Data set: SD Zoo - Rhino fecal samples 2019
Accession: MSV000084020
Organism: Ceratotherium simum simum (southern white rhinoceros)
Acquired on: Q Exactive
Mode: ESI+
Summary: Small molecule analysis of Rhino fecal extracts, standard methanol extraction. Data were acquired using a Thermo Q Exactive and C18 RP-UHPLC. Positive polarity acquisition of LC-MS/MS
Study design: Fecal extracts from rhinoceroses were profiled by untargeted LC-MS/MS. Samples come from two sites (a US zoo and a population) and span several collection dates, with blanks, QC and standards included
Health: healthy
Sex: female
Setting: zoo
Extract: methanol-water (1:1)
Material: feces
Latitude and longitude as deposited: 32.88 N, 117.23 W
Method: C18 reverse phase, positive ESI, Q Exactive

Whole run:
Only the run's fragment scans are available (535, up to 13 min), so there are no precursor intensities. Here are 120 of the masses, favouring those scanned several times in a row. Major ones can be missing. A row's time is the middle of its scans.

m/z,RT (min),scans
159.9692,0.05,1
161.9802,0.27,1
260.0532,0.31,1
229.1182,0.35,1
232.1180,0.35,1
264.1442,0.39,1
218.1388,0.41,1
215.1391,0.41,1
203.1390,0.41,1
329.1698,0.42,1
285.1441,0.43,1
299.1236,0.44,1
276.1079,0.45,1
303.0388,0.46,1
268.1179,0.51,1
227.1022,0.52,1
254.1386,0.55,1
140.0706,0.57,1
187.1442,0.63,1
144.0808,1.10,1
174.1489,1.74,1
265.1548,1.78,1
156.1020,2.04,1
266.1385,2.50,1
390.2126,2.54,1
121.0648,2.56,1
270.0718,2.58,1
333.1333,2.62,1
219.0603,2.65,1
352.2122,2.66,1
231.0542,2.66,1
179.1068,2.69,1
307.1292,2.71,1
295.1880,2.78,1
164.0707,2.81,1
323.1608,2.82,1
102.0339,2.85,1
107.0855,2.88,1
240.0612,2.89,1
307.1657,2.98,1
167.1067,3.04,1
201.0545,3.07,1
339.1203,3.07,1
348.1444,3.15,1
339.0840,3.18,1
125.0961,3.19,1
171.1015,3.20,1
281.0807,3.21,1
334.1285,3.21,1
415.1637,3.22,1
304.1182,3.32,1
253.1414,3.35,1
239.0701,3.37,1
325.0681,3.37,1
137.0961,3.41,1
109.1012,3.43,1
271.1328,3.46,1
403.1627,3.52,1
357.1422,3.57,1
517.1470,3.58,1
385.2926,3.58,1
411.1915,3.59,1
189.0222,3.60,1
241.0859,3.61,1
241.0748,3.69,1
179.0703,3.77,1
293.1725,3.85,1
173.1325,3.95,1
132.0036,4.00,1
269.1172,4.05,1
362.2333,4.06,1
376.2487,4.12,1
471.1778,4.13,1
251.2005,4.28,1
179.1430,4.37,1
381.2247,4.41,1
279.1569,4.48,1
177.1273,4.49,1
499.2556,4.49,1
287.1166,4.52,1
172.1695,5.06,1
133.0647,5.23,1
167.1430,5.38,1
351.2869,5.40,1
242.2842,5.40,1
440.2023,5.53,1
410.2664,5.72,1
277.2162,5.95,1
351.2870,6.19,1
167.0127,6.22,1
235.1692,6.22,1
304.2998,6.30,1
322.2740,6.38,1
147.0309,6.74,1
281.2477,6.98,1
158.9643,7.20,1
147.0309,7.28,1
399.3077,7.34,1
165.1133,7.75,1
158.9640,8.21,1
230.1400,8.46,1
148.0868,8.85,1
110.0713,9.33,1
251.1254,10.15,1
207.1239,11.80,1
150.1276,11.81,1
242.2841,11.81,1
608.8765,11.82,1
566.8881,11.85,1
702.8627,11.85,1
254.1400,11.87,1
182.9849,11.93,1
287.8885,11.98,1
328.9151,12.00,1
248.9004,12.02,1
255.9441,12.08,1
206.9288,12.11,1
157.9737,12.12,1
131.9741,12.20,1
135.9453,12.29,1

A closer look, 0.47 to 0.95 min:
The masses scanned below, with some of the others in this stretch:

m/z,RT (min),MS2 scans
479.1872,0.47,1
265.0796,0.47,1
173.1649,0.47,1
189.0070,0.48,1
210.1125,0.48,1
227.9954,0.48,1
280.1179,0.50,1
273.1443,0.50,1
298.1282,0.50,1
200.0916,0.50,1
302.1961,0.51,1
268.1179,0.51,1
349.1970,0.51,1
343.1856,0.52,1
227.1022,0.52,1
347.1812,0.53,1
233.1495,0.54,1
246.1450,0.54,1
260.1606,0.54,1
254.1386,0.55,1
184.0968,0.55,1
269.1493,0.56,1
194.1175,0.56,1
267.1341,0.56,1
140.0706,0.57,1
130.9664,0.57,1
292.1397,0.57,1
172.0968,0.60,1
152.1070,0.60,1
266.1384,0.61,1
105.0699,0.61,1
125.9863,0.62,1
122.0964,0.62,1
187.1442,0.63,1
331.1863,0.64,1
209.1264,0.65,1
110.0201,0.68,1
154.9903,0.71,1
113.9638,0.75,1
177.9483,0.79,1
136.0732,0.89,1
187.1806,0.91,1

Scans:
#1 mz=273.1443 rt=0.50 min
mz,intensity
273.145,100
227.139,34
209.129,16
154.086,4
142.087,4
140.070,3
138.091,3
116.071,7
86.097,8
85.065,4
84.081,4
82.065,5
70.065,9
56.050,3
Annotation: Ion formula C12H21N2O5+; adduct and structure open. Estimated probability 0.99. Class: Carboxylic acids and derivatives.
Fragment ions: 56.050 C3H6N+ | 70.065 C4H8N+ | 82.065 C5H8N+ | 84.081 C5H10N+ | 85.065 C5H9O+ | 86.097 C5H12N+ | 116.071 C5H10NO2+ | 138.091 C8H12NO+ | 140.070 C7H10NO2+ | 142.087 C7H12NO2+ | 154.086 C8H12NO2+ | 209.129 C11H17N2O2+ | 227.139 C11H19N2O3+ | 273.145 precursor

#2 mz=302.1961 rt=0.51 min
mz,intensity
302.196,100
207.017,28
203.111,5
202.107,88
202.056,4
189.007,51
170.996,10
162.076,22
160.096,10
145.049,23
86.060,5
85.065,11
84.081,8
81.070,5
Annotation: Likely formula C15H27NO5 ([M+H]+, ion C15H28NO5+). Estimated probability 0.81.
Fragment ions: 81.070 C6H9+ | 84.081 C5H10N+ | 85.065 C5H9O+ | 86.060 C4H8NO+ | 145.049 C6H9O4+ | 160.096 C7H14NO3+ | 162.076 C6H12NO4+ | 202.107 C9H16NO4+ | 302.196 precursor
Ranked candidates for C15H27NO5 [M+H]+: CC1(C)CC(O)CC(C)(C)N1CCOC(=O)CCC(=O)O (0.10) | CC1(C)CC(O)CC(C)(C)N1CCOC(=O)CCOC=O (0.07) | other (0.83)

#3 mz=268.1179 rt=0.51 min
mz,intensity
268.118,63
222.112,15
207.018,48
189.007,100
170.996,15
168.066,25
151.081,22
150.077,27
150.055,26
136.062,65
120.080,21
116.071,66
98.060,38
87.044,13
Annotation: Ion formula probably C13H18NO5+. A better scan would help confirm this.

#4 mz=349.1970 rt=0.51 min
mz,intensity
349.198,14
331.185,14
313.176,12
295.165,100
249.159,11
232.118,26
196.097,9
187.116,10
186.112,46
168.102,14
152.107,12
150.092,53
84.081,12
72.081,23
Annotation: Likely formula C15H28N2O7 ([M+H]+, ion C15H29N2O7+). Estimated probability 0.91.
Fragment ions: 72.081 C4H10N+ | 84.081 C5H10N+ | 150.092 C9H12NO+ | 152.107 C9H14NO+ | 168.102 C9H14NO2+ | 186.112 C9H16NO3+ | 232.118 C10H18NO5+ | 295.165 C15H23N2O4+ | 313.176 C15H25N2O5+ | 349.198 precursor

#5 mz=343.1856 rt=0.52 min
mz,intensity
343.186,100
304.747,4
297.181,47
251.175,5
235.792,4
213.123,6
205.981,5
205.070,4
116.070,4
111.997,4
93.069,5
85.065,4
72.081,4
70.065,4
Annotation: Ion formula probably C16H27N2O6+. A better scan would help confirm this. Estimated probability 0.76.
Fragment ions: 70.065 C4H8N+ | 72.081 C4H10N+ | 85.065 C5H9O+ | 116.070 C5H10NO2+ | 205.070 C8H13O6+ | 213.123 C10H17N2O3+ | 251.175 C14H23N2O2+ | 297.181 C15H25N2O4+ | 343.186 precursor

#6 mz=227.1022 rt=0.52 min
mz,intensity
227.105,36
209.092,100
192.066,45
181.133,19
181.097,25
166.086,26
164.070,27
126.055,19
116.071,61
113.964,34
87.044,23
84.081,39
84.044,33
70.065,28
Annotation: Likely formula C10H14N2O4 ([M+H]+, ion C10H15N2O4+). Estimated probability 0.78. Class: Carboxylic acids and derivatives.
Fragment ions: 70.065 C4H8N+ | 84.044 C4H6NO+ | 84.081 C5H10N+ | 87.044 C4H7O2+ | 116.071 C5H10NO2+ | 126.055 C6H8NO2+ | 164.070 C9H10NO2+ | 166.086 C9H12NO2+ | 181.097 C9H13N2O2+ | 192.066 C10H10NO3+ | 209.092 C10H13N2O3+ | 227.105 precursor

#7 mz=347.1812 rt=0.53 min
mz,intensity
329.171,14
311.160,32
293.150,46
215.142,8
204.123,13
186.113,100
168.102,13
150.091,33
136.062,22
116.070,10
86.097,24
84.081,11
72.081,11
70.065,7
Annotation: Likely formula C15H26N2O7 ([M+H]+, ion C15H27N2O7+). Estimated probability 0.75. Class: Carboxylic acids and derivatives.
Fragment ions: 70.065 C4H8N+ | 72.081 C4H10N+ | 84.081 C5H10N+ | 86.097 C5H12N+ | 116.070 C5H10NO2+ | 150.091 C9H12NO+ | 168.102 C9H14NO2+ | 186.113 C9H16NO3+ | 204.123 C9H18NO4+ | 293.150 C15H21N2O4+ | 311.160 C15H23N2O5+ | 329.171 C15H25N2O6+

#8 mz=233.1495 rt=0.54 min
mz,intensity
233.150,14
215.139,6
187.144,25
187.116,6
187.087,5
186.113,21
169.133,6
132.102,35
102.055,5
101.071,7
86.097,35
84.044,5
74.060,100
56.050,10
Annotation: Likely formula C10H20N2O4 ([M+H]+, ion C10H21N2O4+). Estimated probability 0.96. Class: Carboxylic acids and derivatives.
Fragment ions: 56.050 C3H6N+ | 74.060 C3H8NO+ | 84.044 C4H6NO+ | 86.097 C5H12N+ | 101.071 C4H9N2O+ | 102.055 C4H8NO2+ | 132.102 C6H14NO2+ | 169.133 C9H17N2O+ | 186.113 C9H16NO3+ | 187.144 C9H19N2O2+ | 215.139 C10H19N2O3+ | 233.150 precursor

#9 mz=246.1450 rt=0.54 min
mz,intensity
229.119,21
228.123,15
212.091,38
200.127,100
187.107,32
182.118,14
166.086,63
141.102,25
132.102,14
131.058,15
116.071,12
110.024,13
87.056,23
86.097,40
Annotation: Likely formula C10H19N3O4 ([M+H]+, ion C10H20N3O4+). Estimated probability 0.97. Class: Carboxylic acids and derivatives.
Fragment ions: 86.097 C5H12N+ | 87.056 C3H7N2O+ | 110.024 C5H4NO2+ | 116.071 C5H10NO2+ | 132.102 C6H14NO2+ | 141.102 C7H13N2O+ | 166.086 C9H12NO2+ | 187.107 C8H15N2O3+ | 229.119 C10H17N2O4+

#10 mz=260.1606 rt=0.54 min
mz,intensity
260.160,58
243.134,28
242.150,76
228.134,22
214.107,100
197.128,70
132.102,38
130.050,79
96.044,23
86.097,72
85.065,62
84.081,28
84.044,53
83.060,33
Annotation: Likely formula C11H21N3O4 ([M+H]+, ion C11H22N3O4+). Estimated probability 0.98. Class: Carboxylic acids and derivatives.
Fragment ions: 83.060 C4H7N2+ | 84.044 C4H6NO+ | 84.081 C5H10N+ | 85.065 C5H9O+ | 86.097 C5H12N+ | 96.044 C5H6NO+ | 130.050 C5H8NO3+ | 132.102 C6H14NO2+ | 197.128 C10H17N2O2+ | 214.107 C10H16NO4+ | 228.134 C10H18N3O3+ | 242.150 C11H20N3O3+ | 243.134 C11H19N2O4+ | 260.160 precursor

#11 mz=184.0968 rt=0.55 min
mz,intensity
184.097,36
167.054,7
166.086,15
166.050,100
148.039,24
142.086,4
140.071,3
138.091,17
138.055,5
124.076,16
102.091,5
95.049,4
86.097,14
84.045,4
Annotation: Ion formula C9H14NO3+; adduct and structure open. Much of the strong signal is not assigned to this ion.

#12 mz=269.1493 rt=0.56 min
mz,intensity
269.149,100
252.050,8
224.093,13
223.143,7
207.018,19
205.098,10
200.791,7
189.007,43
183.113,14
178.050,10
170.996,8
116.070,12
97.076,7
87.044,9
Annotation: Ion formula probably C13H21N2O4+. A better scan would help confirm this.

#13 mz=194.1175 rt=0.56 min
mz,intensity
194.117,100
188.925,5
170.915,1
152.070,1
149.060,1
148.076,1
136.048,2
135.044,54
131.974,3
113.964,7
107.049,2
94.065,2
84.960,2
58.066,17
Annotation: [M]+ of C11H16NO2; best candidate, uncertain: (4-carboxyphenyl)methyl-trimethylazanium, C[N+](C)(C)Cc1ccc(C(=O)O)cc1. Estimated probability 0.55.
Fragment ions: 58.066 C3H8N+ | 135.044 C8H7O2+ | 194.117 precursor
Ranked candidates for C11H16NO2 [M]+: (4-carboxyphenyl)methyl-trimethylazanium, C[N+](C)(C)Cc1ccc(C(=O)O)cc1 (0.55) | (3-carboxyphenyl)methyl-trimethylazanium, C[N+](C)(C)Cc1cccc(C(=O)O)c1 (0.06) | other (0.39)

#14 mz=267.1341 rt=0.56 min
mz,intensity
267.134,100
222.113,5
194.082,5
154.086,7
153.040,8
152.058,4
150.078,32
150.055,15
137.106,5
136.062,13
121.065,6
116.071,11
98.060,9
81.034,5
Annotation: Ion formula C13H19N2O4+; adduct and structure open. A better scan would help confirm this.

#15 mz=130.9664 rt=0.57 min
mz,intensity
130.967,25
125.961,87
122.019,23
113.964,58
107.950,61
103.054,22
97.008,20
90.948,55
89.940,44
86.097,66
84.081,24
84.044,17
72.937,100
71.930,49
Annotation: Reads as iron adduct ion (FeC2H5NO2+). Estimated probability 0.97.

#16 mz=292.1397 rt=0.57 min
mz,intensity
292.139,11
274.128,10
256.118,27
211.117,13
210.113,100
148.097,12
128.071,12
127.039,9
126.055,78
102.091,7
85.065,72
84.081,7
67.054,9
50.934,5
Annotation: Likely formula C12H21NO7 ([M+H]+, ion C12H22NO7+). Estimated probability 0.92.
Fragment ions: 67.054 C5H7+ | 84.081 C5H10N+ | 85.065 C5H9O+ | 102.091 C5H12NO+ | 126.055 C6H8NO2+ | 127.039 C6H7O3+ | 128.071 C6H10NO2+ | 148.097 C6H14NO3+ | 210.113 C11H16NO3+ | 256.118 C12H18NO5+ | 274.128 C12H20NO6+ | 292.139 precursor

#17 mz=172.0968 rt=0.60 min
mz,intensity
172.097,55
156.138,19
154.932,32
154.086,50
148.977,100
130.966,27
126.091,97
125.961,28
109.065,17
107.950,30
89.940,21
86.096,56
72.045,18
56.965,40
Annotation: Likely formula C8H13NO3 ([M+H]+, ion C8H14NO3+).

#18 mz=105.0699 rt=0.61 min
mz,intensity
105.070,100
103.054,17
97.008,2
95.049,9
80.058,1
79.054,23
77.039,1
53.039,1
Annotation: Ion formula C8H9+; adduct and structure open.

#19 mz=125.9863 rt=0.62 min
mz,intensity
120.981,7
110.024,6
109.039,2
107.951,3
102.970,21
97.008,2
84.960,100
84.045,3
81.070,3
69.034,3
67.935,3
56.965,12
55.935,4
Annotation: Reads as calcium adduct ion (CaC3H4NO2+). Estimated probability 0.65.

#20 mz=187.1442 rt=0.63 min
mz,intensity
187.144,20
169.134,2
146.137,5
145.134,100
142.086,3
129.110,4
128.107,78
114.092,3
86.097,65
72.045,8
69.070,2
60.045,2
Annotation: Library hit: N-(5-acetamidopentyl)acetamide; C9H18N2O2; [M+H]+; CC(=O)NCCCCCNC(C)=O.
Fragment ions: 60.045 C2H6NO+ | 69.070 C5H9+ | 72.045 C3H6NO+ | 86.097 C5H12N+ | 114.092 C6H12NO+ | 128.107 C7H14NO+ | 145.134 C7H17N2O+ | 169.134 C9H17N2O+ | 187.144 precursor

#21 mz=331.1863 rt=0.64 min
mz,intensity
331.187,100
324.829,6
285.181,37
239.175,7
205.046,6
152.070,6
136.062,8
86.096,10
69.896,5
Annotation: Ion formula probably C15H27N2O6+. Estimated probability 0.84.
Fragment ions: 86.096 C5H12N+ | 136.062 C7H8N2O+• | 152.070 C8H10NO2+ | 205.046 C6H9N2O6+ | 239.175 C13H23N2O2+ | 285.181 C14H25N2O4+ | 331.187 precursor

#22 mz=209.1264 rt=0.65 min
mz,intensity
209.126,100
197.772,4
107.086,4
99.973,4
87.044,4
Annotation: Appears at about the same time as scan 20, and together they fit one molecule, C9H18N2O2, as [M+H]+ there and [M+Na]+ here. N-(5-acetamidopentyl)acetamide, CC(=O)NCCCCCNC(C)=O; C9H18N2O2, [M+Na]+. No standard was run. Estimated probability 0.93. Class: Carboxylic acids and derivatives. Another ion of the same compound would help confirm this.
Fragment ions: 87.044 C4H7O2+ | 107.086 C8H11+ | 209.126 precursor

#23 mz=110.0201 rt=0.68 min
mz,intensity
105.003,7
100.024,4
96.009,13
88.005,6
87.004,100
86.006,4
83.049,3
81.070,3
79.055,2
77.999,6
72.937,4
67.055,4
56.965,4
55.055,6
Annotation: Likely inorganic or metal-containing ion. Estimated probability 0.91.

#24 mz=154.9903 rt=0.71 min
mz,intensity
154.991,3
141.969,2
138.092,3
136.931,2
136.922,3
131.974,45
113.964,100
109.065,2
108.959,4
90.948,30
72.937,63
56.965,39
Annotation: Likely inorganic or metal-containing ion. Estimated probability 0.80.

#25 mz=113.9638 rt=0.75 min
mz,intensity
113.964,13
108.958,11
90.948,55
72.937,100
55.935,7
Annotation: Reads as iron adduct ion (FeC2H4NO+). Estimated probability 0.97.

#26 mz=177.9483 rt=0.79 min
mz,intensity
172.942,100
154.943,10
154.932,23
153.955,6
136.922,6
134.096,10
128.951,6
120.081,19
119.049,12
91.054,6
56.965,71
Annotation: Likely inorganic or metal-containing ion. Estimated probability 0.80.

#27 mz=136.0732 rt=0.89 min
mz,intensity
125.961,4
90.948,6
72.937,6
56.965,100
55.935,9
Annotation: Likely inorganic or metal-containing ion. Estimated probability 0.80.

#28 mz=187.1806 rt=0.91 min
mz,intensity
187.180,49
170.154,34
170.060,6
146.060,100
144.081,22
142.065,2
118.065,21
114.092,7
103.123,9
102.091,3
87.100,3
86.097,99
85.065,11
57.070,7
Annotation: Likely formula C10H22N2O ([M+H]+, ion C10H23N2O+). Estimated probability 0.99. Class: Carboximidic acids and derivatives.
Fragment ions: 57.070 C4H9+ | 85.065 C5H9O+ | 86.097 C5H12N+ | 103.123 C5H15N2+ | 114.092 C6H12NO+ | 170.154 C10H20NO+ | 187.180 precursor
Ranked candidates for C10H22N2O [M+H]+: C5:0 Cadaverine, CCCCC(=O)NCCCCCN (in silico) (0.08) | N-(5-aminopentyl)-3-methylbutanamide, CC(C)CC(=O)NCCCCCN (in silico) (0.04) | other (0.88)

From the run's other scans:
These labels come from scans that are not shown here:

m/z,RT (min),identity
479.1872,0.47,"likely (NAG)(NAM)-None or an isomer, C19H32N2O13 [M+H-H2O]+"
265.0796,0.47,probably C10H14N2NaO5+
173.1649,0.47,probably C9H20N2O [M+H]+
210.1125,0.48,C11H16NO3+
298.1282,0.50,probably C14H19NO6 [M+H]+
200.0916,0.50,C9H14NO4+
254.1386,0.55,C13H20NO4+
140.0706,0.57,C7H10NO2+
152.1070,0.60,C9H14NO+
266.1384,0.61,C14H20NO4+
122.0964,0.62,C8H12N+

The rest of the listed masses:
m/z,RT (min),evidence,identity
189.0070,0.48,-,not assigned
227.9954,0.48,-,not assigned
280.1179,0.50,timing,probably [M+H-H2O]+ of the molecule that gives 298.1282 (C14H19NO6)
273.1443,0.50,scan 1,C12H21N2O5+
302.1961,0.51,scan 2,probably C15H27NO5 [M+H]+
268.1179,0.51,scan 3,tentatively C13H18NO5+
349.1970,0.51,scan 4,probably C15H28N2O7 [M+H]+
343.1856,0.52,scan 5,tentatively C16H27N2O6+
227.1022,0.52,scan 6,probably C10H14N2O4 [M+H]+
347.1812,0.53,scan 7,probably C15H26N2O7 [M+H]+
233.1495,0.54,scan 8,probably C10H20N2O4 [M+H]+
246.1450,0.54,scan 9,probably C10H19N3O4 [M+H]+
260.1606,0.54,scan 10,probably C11H21N3O4 [M+H]+
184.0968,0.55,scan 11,probably C9H14NO3+ (the spectrum may be mixed)
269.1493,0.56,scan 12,tentatively C13H21N2O4+
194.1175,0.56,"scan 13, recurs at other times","tentatively (4-carboxyphenyl)methyl-trimethylazanium, C11H16NO2 [M]+, usually a lab contaminant (perhaps background, or a peak's tail)"
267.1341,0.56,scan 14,probably C13H19N2O4+
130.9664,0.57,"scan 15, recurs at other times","probably an iron adduct ion (perhaps background, or a peak's tail)"
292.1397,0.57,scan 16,probably C12H21NO7 [M+H]+
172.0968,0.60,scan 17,probably C8H13NO3 [M+H]+
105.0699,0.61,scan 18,probably C8H9+
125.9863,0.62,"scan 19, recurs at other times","probably a calcium adduct ion (perhaps background, or a peak's tail)"
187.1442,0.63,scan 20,"putatively N-(5-acetamidopentyl)acetamide, C9H18N2O2 [M+H]+"
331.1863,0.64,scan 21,tentatively C15H27N2O6+
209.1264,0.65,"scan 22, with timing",probably [M+Na]+ of the molecule that gives 187.1442 (putatively N-(5-acetamidopentyl)acetamide)
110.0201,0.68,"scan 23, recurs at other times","probably an inorganic or metal-containing ion (perhaps background, or a peak's tail)"
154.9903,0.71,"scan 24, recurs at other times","probably an inorganic or metal-containing ion (perhaps background, or a peak's tail)"
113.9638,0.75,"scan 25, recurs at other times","probably an iron adduct ion (perhaps background, or a peak's tail)"
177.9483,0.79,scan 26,probably an inorganic or metal-containing ion
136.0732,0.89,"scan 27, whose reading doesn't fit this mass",not assigned
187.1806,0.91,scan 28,probably C10H22N2O [M+H]+

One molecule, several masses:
- At 0.50 min, 2 masses probably come from one molecule, C14H19NO6: 298.1282 [M+H]+ and 280.1179 [M+H-H2O]+.
- At 0.63 min, 2 masses probably come from one molecule, putatively N-(5-acetamidopentyl)acetamide (C9H18N2O2): 187.1442 [M+H]+ and 209.1264 [M+Na]+.